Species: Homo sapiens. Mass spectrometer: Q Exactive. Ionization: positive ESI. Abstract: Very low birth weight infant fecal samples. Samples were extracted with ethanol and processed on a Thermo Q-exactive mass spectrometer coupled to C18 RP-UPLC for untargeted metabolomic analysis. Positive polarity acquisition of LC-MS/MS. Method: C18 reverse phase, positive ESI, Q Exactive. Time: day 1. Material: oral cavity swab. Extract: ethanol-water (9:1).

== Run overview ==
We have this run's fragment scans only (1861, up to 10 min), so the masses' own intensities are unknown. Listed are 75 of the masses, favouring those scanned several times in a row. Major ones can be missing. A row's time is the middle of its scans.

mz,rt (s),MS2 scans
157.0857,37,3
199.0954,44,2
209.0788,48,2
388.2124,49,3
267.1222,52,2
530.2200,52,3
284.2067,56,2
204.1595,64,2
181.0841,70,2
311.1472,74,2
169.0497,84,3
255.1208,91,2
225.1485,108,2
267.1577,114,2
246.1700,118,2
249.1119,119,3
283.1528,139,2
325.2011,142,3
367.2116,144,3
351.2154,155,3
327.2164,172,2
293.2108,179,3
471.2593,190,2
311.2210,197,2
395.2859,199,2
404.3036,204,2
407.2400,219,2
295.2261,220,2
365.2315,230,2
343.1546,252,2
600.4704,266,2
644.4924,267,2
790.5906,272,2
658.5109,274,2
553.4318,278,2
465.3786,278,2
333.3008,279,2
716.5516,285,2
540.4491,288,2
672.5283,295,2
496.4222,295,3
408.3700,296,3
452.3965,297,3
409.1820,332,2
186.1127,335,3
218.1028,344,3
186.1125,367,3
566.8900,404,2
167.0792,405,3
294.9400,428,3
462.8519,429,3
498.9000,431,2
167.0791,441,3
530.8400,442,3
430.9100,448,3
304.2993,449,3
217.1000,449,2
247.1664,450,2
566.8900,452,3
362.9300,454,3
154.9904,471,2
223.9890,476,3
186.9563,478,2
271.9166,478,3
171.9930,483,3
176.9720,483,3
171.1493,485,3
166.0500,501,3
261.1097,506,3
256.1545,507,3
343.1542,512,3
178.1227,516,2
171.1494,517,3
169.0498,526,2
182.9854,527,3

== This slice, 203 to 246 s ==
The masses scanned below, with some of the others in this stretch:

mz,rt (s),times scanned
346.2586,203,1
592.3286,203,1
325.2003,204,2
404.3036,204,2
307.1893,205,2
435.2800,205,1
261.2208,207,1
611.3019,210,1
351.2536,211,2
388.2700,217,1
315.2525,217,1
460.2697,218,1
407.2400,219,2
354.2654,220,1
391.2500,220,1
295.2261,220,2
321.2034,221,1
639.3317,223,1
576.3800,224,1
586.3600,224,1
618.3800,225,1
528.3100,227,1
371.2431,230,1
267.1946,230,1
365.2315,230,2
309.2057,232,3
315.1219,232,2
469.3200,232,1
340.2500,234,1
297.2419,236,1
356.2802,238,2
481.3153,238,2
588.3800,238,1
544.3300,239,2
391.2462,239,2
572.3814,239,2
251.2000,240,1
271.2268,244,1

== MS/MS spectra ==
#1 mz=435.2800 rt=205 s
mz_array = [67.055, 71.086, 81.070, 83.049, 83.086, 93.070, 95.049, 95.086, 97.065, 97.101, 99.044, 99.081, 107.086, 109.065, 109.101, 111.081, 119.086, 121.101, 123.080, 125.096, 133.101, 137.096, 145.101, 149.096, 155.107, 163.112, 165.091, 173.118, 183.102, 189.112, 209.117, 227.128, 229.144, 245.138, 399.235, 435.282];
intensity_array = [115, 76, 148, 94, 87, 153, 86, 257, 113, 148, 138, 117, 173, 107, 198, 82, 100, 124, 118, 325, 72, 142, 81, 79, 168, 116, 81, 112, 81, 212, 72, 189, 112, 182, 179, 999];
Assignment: By mass alone: 145.101 C11H13+, 133.101 C10H13+, 121.101 C9H13+, 119.086 C9H11+, 109.101 C8H13+, 107.086 C8H11+, 97.101 C7H13+, 95.086 C7H11+, 93.070 C7H9+, 83.086 C6H11+, 81.070 C6H9+, 71.086 C5H11+, 67.055 C5H7+. Formula: undetermined. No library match.

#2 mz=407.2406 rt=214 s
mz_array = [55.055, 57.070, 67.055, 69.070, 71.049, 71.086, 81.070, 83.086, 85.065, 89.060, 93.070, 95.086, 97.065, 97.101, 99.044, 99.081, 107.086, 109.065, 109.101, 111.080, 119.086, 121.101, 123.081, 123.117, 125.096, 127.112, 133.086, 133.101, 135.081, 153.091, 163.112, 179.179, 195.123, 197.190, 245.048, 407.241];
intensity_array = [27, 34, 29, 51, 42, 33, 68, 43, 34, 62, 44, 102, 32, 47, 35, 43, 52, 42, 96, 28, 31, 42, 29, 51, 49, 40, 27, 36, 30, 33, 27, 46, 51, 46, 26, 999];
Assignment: Best ion formula, uncertain: C21H36NaO6+. (p = 0.64).
Peaks:
  55.055 = C4H7+
  57.070 = C4H9+
  67.055 = C5H7+
  69.070 = C5H9+
  71.049 = C4H7O+
  71.086 = C5H11+
  81.070 = C6H9+
  83.086 = C6H11+
  85.065 = C5H9O+
  93.070 = C7H9+
  95.086 = C7H11+
  97.065 = C6H9O+
  97.101 = C7H13+
  99.044 = C5H7O2+
  99.081 = C6H11O+
  107.086 = C8H11+
  109.065 = C7H9O+
  109.101 = C8H13+
  111.080 = C7H11O+
  119.086 = C9H11+
  121.101 = C9H13+
  123.117 = C9H15+
  127.112 = C8H15O+
  133.101 = C10H13+
  135.081 = C9H11O+
  153.091 = C9H13O2+
  163.112 = C11H15O+
  179.179 = C13H23+
  195.123 = C8H19O5+
  197.190 = C13H25O+
  407.241 = C21H36NaO6+ (precursor)

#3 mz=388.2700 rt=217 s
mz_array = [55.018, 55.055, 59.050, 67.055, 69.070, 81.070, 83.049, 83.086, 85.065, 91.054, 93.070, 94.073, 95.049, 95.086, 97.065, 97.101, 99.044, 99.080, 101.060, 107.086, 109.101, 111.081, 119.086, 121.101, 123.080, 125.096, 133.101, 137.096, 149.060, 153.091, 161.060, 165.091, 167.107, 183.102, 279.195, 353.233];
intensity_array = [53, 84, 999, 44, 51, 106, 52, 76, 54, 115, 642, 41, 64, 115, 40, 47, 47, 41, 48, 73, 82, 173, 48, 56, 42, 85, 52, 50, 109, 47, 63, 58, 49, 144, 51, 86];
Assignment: Likely formula C20H34O6 ([M+NH4]+, ion C20H38NO6+). (p = 0.88).
Peaks:
  55.018 = C3H3O+
  55.055 = C4H7+
  59.050 = C3H7O+
  67.055 = C5H7+
  69.070 = C5H9+
  81.070 = C6H9+
  83.049 = C5H7O+
  83.086 = C6H11+
  85.065 = C5H9O+
  91.054 = C7H7+
  93.070 = C7H9+
  95.049 = C6H7O+
  95.086 = C7H11+
  97.101 = C7H13+
  99.044 = C5H7O2+
  99.080 = C6H11O+
  101.060 = C5H9O2+
  107.086 = C8H11+
  109.101 = C8H13+
  111.081 = C7H11O+
  119.086 = C9H11+
  121.101 = C9H13+
  133.101 = C10H13+
  137.096 = C9H13O+
  149.060 = C9H9O2+
  153.091 = C9H13O2+
  161.060 = C10H9O2+
  165.091 = C10H13O2+
  167.107 = C10H15O2+
  183.102 = C10H15O3+
  279.195 = C17H27O3+
  353.233 = C20H33O5+ (loss of H2O + NH3)

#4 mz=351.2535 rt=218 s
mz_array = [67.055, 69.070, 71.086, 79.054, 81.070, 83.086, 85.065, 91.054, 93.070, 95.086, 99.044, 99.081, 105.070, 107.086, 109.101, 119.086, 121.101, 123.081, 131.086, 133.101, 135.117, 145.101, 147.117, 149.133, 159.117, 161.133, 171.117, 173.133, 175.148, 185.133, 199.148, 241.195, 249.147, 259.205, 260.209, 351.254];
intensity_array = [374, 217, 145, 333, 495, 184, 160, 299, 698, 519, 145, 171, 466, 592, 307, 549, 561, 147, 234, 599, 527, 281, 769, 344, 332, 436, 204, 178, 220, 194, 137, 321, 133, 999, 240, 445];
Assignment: Likely formula C21H34O4 ([M+H]+, ion C21H35O4+). (p = 0.93).
Peaks:
  67.055 = C5H7+
  69.070 = C5H9+
  71.086 = C5H11+
  79.054 = C6H7+
  81.070 = C6H9+
  83.086 = C6H11+
  85.065 = C5H9O+
  91.054 = C7H7+
  93.070 = C7H9+
  95.086 = C7H11+
  99.044 = C5H7O2+
  99.081 = C6H11O+
  105.070 = C8H9+
  107.086 = C8H11+
  109.101 = C8H13+
  119.086 = C9H11+
  121.101 = C9H13+
  131.086 = C10H11+
  133.101 = C10H13+
  135.117 = C10H15+
  145.101 = C11H13+
  147.117 = C11H15+
  149.133 = C11H17+
  159.117 = C12H15+
  161.133 = C12H17+
  171.117 = C13H15+
  173.133 = C13H17+
  175.148 = C13H19+
  185.133 = C14H17+
  241.195 = C18H25+
  259.205 = C18H27O+ (loss of C3H8O3)
  351.254 = C21H35O4+ (precursor)

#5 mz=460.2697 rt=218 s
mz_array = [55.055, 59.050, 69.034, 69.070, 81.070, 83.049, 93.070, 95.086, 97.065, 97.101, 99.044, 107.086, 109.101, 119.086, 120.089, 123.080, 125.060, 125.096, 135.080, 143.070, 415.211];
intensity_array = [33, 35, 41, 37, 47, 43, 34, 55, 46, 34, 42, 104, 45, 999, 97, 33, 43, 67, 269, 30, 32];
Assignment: Formula only (level 4): C25H35N5O2, [M+Na]+.
Peaks:
  69.034 = C4H5O+
  81.070 = C6H9+
  83.049 = C5H7O+
  95.086 = C7H11+
  97.065 = C6H9O+
  99.044 = C5H7O2+
  107.086 = C8H11+
  109.101 = C8H13+
  119.086 = C9H11+
  125.060 = C7H9O2+
  135.080 = C9H11O+

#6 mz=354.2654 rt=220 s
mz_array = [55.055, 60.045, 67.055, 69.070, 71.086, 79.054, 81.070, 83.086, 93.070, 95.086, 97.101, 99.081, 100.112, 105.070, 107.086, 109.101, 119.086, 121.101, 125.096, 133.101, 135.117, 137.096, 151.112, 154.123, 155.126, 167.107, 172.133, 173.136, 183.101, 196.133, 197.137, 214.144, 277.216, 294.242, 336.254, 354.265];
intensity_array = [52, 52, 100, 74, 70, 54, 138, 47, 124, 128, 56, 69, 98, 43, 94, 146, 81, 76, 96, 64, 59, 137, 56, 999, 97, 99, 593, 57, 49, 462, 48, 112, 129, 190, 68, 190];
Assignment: Composition C20H36NO4+; not identified further. (p = 0.98).
Peaks:
  55.055 = C4H7+
  60.045 = C2H6NO+
  67.055 = C5H7+
  69.070 = C5H9+
  71.086 = C5H11+
  79.054 = C6H7+
  81.070 = C6H9+
  83.086 = C6H11+
  93.070 = C7H9+
  95.086 = C7H11+
  97.101 = C7H13+
  99.081 = C6H11O+
  100.112 = C6H14N+
  105.070 = C8H9+
  107.086 = C8H11+
  109.101 = C8H13+
  119.086 = C9H11+
  121.101 = C9H13+
  133.101 = C10H13+
  135.117 = C10H15+
  137.096 = C9H13O+
  151.112 = C10H15O+
  154.123 = C9H16NO+
  167.107 = C10H15O2+
  172.133 = C9H18NO2+
  183.101 = C10H15O3+
  196.133 = C11H18NO2+
  214.144 = C11H20NO3+
  277.216 = C18H29O2+ (loss of C2H7NO2)
  294.242 = C18H32NO2+ (loss of C2H4O2)
  336.254 = C20H34NO3+ (loss of H2O)
  354.265 = C20H36NO4+ (precursor)

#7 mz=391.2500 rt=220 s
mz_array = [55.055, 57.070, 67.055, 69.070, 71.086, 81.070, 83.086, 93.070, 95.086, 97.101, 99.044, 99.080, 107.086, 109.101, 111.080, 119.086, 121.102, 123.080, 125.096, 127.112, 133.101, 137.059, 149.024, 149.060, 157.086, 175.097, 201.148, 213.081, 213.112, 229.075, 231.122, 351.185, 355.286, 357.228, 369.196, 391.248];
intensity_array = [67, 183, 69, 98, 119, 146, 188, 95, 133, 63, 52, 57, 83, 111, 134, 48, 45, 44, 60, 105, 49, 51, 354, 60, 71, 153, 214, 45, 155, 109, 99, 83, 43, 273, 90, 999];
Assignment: By mass alone: 133.101 C10H13+, 121.102 C9H13+, 119.086 C9H11+, 109.101 C8H13+, 107.086 C8H11+, 97.101 C7H13+, 95.086 C7H11+, 93.070 C7H9+, 83.086 C6H11+, 81.070 C6H9+, 71.086 C5H11+, 69.070 C5H9+, 67.055 C5H7+, 57.070 C4H9+, 55.055 C4H7+. Formula: undetermined. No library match.

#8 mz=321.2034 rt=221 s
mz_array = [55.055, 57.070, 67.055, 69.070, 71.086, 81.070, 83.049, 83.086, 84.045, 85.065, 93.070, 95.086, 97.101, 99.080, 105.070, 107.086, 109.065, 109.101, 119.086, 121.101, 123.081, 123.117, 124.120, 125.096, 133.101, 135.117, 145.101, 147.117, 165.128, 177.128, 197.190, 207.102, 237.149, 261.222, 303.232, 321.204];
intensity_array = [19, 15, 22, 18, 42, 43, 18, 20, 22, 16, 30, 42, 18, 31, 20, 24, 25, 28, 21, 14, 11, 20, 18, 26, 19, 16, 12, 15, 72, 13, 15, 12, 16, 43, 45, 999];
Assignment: Likely formula C17H30O4 ([M+Na]+, ion C17H30NaO4+). This ion alone may not settle the call. (p = 0.91).
Peaks:
  55.055 = C4H7+
  57.070 = C4H9+
  67.055 = C5H7+
  69.070 = C5H9+
  71.086 = C5H11+
  81.070 = C6H9+
  83.049 = C5H7O+
  83.086 = C6H11+
  85.065 = C5H9O+
  93.070 = C7H9+
  95.086 = C7H11+
  97.101 = C7H13+
  99.080 = C6H11O+
  105.070 = C8H9+
  107.086 = C8H11+
  109.065 = C7H9O+
  109.101 = C8H13+
  119.086 = C9H11+
  121.101 = C9H13+
  123.117 = C9H15+
  133.101 = C10H13+
  135.117 = C10H15+
  145.101 = C11H13+
  147.117 = C11H15+
  165.128 = C11H17O+
  177.128 = C12H17O+
  197.190 = C13H25O+
  237.149 = C14H21O3+
  321.204 = C17H30NaO4+ (precursor)

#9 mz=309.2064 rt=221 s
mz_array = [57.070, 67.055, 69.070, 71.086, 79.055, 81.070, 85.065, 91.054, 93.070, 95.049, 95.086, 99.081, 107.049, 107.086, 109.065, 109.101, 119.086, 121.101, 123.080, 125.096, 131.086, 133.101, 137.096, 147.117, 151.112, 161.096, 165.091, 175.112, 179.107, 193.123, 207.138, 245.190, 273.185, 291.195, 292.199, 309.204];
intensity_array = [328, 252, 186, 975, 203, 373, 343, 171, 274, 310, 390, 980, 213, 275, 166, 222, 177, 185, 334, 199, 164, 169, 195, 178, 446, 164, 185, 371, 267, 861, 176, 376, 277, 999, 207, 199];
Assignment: A weak lead: FA 18:4;O2, C18H28O4, [M+H]+. (p = 0.68).
Peaks:
  57.070 = C4H9+
  67.055 = C5H7+
  69.070 = C5H9+
  71.086 = C5H11+
  79.055 = C6H7+
  81.070 = C6H9+
  85.065 = C5H9O+
  91.054 = C7H7+
  93.070 = C7H9+
  95.049 = C6H7O+
  95.086 = C7H11+
  99.081 = C6H11O+
  107.049 = C7H7O+
  107.086 = C8H11+
  109.065 = C7H9O+
  109.101 = C8H13+
  119.086 = C9H11+
  121.101 = C9H13+
  131.086 = C10H11+
  133.101 = C10H13+
  137.096 = C9H13O+
  147.117 = C11H15+
  151.112 = C10H15O+
  161.096 = C11H13O+
  165.091 = C10H13O2+
  175.112 = C12H15O+
  179.107 = C11H15O2+
  193.123 = C12H17O2+
  207.138 = C13H19O2+
  245.190 = C17H25O+ (loss of CH2O2 + H2O)
  273.185 = C18H25O2+ (loss of 2 H2O)
  291.195 = C18H27O3+ (loss of H2O)
  309.204 = C18H29O4+ (precursor)

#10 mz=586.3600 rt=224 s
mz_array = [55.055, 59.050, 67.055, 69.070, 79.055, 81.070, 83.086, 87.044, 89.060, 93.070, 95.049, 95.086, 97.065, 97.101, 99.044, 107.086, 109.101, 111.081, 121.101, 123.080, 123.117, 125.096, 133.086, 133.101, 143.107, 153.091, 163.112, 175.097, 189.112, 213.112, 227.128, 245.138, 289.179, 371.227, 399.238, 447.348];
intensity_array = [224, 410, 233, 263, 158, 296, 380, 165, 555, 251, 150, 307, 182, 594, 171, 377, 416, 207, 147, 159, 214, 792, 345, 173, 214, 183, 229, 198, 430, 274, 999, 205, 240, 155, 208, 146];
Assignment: Composition C30H52NO10+; not identified further. This ion alone may not settle the call. (p = 0.94).
Peaks:
  55.055 = C4H7+
  59.050 = C3H7O+
  67.055 = C5H7+
  69.070 = C5H9+
  79.055 = C6H7+
  81.070 = C6H9+
  83.086 = C6H11+
  87.044 = C4H7O2+
  89.060 = C4H9O2+
  93.070 = C7H9+
  95.049 = C6H7O+
  95.086 = C7H11+
  97.065 = C6H9O+
  97.101 = C7H13+
  99.044 = C5H7O2+
  107.086 = C8H11+
  109.101 = C8H13+
  111.081 = C7H11O+
  121.101 = C9H13+
  123.117 = C9H15+
  133.086 = C6H13O3+
  133.101 = C10H13+
  143.107 = C8H15O2+
  153.091 = C9H13O2+
  163.112 = C11H15O+
  175.097 = C8H15O4+
  189.112 = C9H17O4+
  213.112 = C11H17O4+
  227.128 = C12H19O4+
  245.138 = C12H21O5+
  289.179 = C18H25O3+
  371.227 = C16H35O9+
  399.238 = C21H35O7+
  447.348 = C28H47O4+

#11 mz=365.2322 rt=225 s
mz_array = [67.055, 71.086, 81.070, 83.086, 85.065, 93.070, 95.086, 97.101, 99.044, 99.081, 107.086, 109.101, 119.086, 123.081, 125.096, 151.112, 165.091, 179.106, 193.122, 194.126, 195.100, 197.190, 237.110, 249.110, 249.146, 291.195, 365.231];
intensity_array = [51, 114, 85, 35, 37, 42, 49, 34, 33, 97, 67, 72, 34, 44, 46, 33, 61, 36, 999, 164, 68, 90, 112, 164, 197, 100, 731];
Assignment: Best ion formula, uncertain: C21H33O5+. This scan alone may not settle the call. (p = 0.90).
Peaks:
  67.055 = C5H7+
  71.086 = C5H11+
  81.070 = C6H9+
  93.070 = C7H9+
  95.086 = C7H11+
  99.081 = C6H11O+
  107.086 = C8H11+
  109.101 = C8H13+
  165.091 = C10H13O2+
  193.122 = C12H17O2+
  197.190 = C13H25O+
  291.195 = C18H27O3+ (loss of C3H6O2)
  365.231 = C21H33O5+ (precursor)

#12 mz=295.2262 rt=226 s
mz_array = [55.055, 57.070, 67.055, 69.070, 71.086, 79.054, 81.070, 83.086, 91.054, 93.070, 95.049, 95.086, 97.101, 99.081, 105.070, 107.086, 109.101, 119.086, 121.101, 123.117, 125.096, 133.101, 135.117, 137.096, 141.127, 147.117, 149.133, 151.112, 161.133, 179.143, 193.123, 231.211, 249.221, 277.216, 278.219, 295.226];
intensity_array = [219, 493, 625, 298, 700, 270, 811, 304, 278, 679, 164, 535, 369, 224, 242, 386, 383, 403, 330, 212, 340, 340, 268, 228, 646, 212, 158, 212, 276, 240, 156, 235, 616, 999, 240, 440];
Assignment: A weak lead: FA 18:3;O, C18H30O3, [M+H]+. (p = 0.54).
Peaks:
  55.055 = C4H7+
  57.070 = C4H9+
  67.055 = C5H7+
  69.070 = C5H9+
  71.086 = C5H11+
  79.054 = C6H7+
  81.070 = C6H9+
  83.086 = C6H11+
  91.054 = C7H7+
  93.070 = C7H9+
  95.049 = C6H7O+
  95.086 = C7H11+
  97.101 = C7H13+
  99.081 = C6H11O+
  105.070 = C8H9+
  107.086 = C8H11+
  109.101 = C8H13+
  119.086 = C9H11+
  121.101 = C9H13+
  123.117 = C9H15+
  133.101 = C10H13+
  135.117 = C10H15+
  137.096 = C9H13O+
  141.127 = C9H17O+
  147.117 = C11H15+
  149.133 = C11H17+
  151.112 = C10H15O+
  161.133 = C12H17+
  179.143 = C12H19O+
  193.123 = C12H17O2+
  231.211 = C17H27+ (loss of CH2O2 + H2O)
  249.221 = C17H29O+ (loss of CH2O2)
  277.216 = C18H29O2+ (loss of H2O)
  295.226 = C18H31O3+ (precursor)

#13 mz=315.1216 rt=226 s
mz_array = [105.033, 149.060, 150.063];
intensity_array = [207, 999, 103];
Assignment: Likely Diethylene glycol dibenzoate, O=C(OCCOCCOC(=O)c1ccccc1)c1ccccc1 (C18H18O5, [M+H]+). (p = 0.84).
Peaks:
  105.033 = C7H5O+ benzoyl
  149.060 = C9H9O2+
Candidates for C18H18O5 [M+H]+, with the chance of each:
  0.84 Diethylene glycol dibenzoate, O=C(OCCOCCOC(=O)c1ccccc1)c1ccccc1
  0.16 other

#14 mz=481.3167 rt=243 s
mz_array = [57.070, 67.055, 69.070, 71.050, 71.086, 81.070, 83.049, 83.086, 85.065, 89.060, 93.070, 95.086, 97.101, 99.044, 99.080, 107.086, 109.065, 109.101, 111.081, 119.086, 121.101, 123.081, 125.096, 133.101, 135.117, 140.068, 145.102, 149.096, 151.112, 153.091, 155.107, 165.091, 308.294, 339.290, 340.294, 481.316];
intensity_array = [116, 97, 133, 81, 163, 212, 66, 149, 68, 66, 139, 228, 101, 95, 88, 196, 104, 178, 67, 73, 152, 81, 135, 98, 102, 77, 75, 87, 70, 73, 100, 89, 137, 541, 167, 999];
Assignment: Best ion formula, uncertain: C27H45O7+. This scan alone may not settle the call. (p = 0.83).
Peaks:
  57.070 = C4H9+
  67.055 = C5H7+
  69.070 = C5H9+
  71.050 = C4H7O+
  71.086 = C5H11+
  81.070 = C6H9+
  83.049 = C5H7O+
  83.086 = C6H11+
  85.065 = C5H9O+
  93.070 = C7H9+
  95.086 = C7H11+
  97.101 = C7H13+
  99.044 = C5H7O2+
  99.080 = C6H11O+
  107.086 = C8H11+
  109.065 = C7H9O+
  109.101 = C8H13+
  111.081 = C7H11O+
  119.086 = C9H11+
  121.101 = C9H13+
  133.101 = C10H13+
  135.117 = C10H15+
  145.102 = C11H13+
  149.096 = C10H13O+
  151.112 = C10H15O+
  153.091 = C9H13O2+
  155.107 = C9H15O2+
  165.091 = C10H13O2+
  339.290 = C21H39O3+
  481.316 = C27H45O7+ (precursor)

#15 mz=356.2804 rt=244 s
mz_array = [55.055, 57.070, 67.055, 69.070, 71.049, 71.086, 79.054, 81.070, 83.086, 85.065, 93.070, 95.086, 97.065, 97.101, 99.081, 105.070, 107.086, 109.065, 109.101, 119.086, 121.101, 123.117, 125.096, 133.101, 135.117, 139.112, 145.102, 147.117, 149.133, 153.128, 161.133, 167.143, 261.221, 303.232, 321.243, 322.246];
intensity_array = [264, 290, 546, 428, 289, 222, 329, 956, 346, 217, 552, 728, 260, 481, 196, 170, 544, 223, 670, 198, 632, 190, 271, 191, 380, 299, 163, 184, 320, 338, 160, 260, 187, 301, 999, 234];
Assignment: Likely formula C20H34O4 ([M+NH4]+, ion C20H38NO4+). (p = 0.84).
Peaks:
  55.055 = C4H7+
  57.070 = C4H9+
  67.055 = C5H7+
  69.070 = C5H9+
  71.049 = C4H7O+
  71.086 = C5H11+
  79.054 = C6H7+
  81.070 = C6H9+
  83.086 = C6H11+
  85.065 = C5H9O+
  93.070 = C7H9+
  95.086 = C7H11+
  97.065 = C6H9O+
  97.101 = C7H13+
  99.081 = C6H11O+
  105.070 = C8H9+
  107.086 = C8H11+
  109.065 = C7H9O+
  109.101 = C8H13+
  119.086 = C9H11+
  121.101 = C9H13+
  123.117 = C9H15+
  133.101 = C10H13+
  135.117 = C10H15+
  139.112 = C9H15O+
  145.102 = C11H13+
  147.117 = C11H15+
  149.133 = C11H17+
  153.128 = C10H17O+
  161.133 = C12H17+
  167.143 = C11H19O+
  261.221 = C18H29O+
  303.232 = C20H31O2+ (loss of 2 H2O + NH3)
  321.243 = C20H33O3+ (loss of H2O + NH3)

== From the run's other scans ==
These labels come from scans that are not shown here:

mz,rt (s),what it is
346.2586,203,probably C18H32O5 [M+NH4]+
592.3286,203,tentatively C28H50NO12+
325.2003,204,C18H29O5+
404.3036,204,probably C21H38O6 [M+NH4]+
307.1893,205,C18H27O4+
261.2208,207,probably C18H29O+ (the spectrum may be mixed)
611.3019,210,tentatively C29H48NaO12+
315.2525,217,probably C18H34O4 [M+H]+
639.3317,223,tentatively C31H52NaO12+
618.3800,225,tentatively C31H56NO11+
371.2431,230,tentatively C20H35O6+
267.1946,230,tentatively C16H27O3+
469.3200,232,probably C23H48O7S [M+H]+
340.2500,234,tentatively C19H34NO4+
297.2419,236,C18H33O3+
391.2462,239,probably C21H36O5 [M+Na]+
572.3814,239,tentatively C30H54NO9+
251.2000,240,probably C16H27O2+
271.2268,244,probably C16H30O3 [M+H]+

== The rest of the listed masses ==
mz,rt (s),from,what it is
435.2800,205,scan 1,not assigned
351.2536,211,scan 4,probably C21H34O4 [M+H]+
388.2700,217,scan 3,probably C20H34O6 [M+NH4]+
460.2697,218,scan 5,probably C25H35N5O2 [M+Na]+
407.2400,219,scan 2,tentatively C21H36NaO6+
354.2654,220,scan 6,C20H36NO4+
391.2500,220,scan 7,not assigned
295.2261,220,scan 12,"tentatively FA 18:3;O, C18H30O3 [M+H]+"
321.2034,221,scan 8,probably C17H30O4 [M+Na]+
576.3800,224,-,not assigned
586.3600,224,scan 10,probably C30H52NO10+
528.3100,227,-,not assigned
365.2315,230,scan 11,tentatively C21H33O5+
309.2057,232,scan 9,"tentatively FA 18:4;O2, C18H28O4 [M+H]+"
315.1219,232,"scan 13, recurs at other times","likely Diethylene glycol dibenzoate, C18H18O5 [M+H]+, usually a lab contaminant (perhaps background, or a peak's tail)"
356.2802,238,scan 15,probably C20H34O4 [M+NH4]+
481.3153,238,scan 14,tentatively C27H45O7+
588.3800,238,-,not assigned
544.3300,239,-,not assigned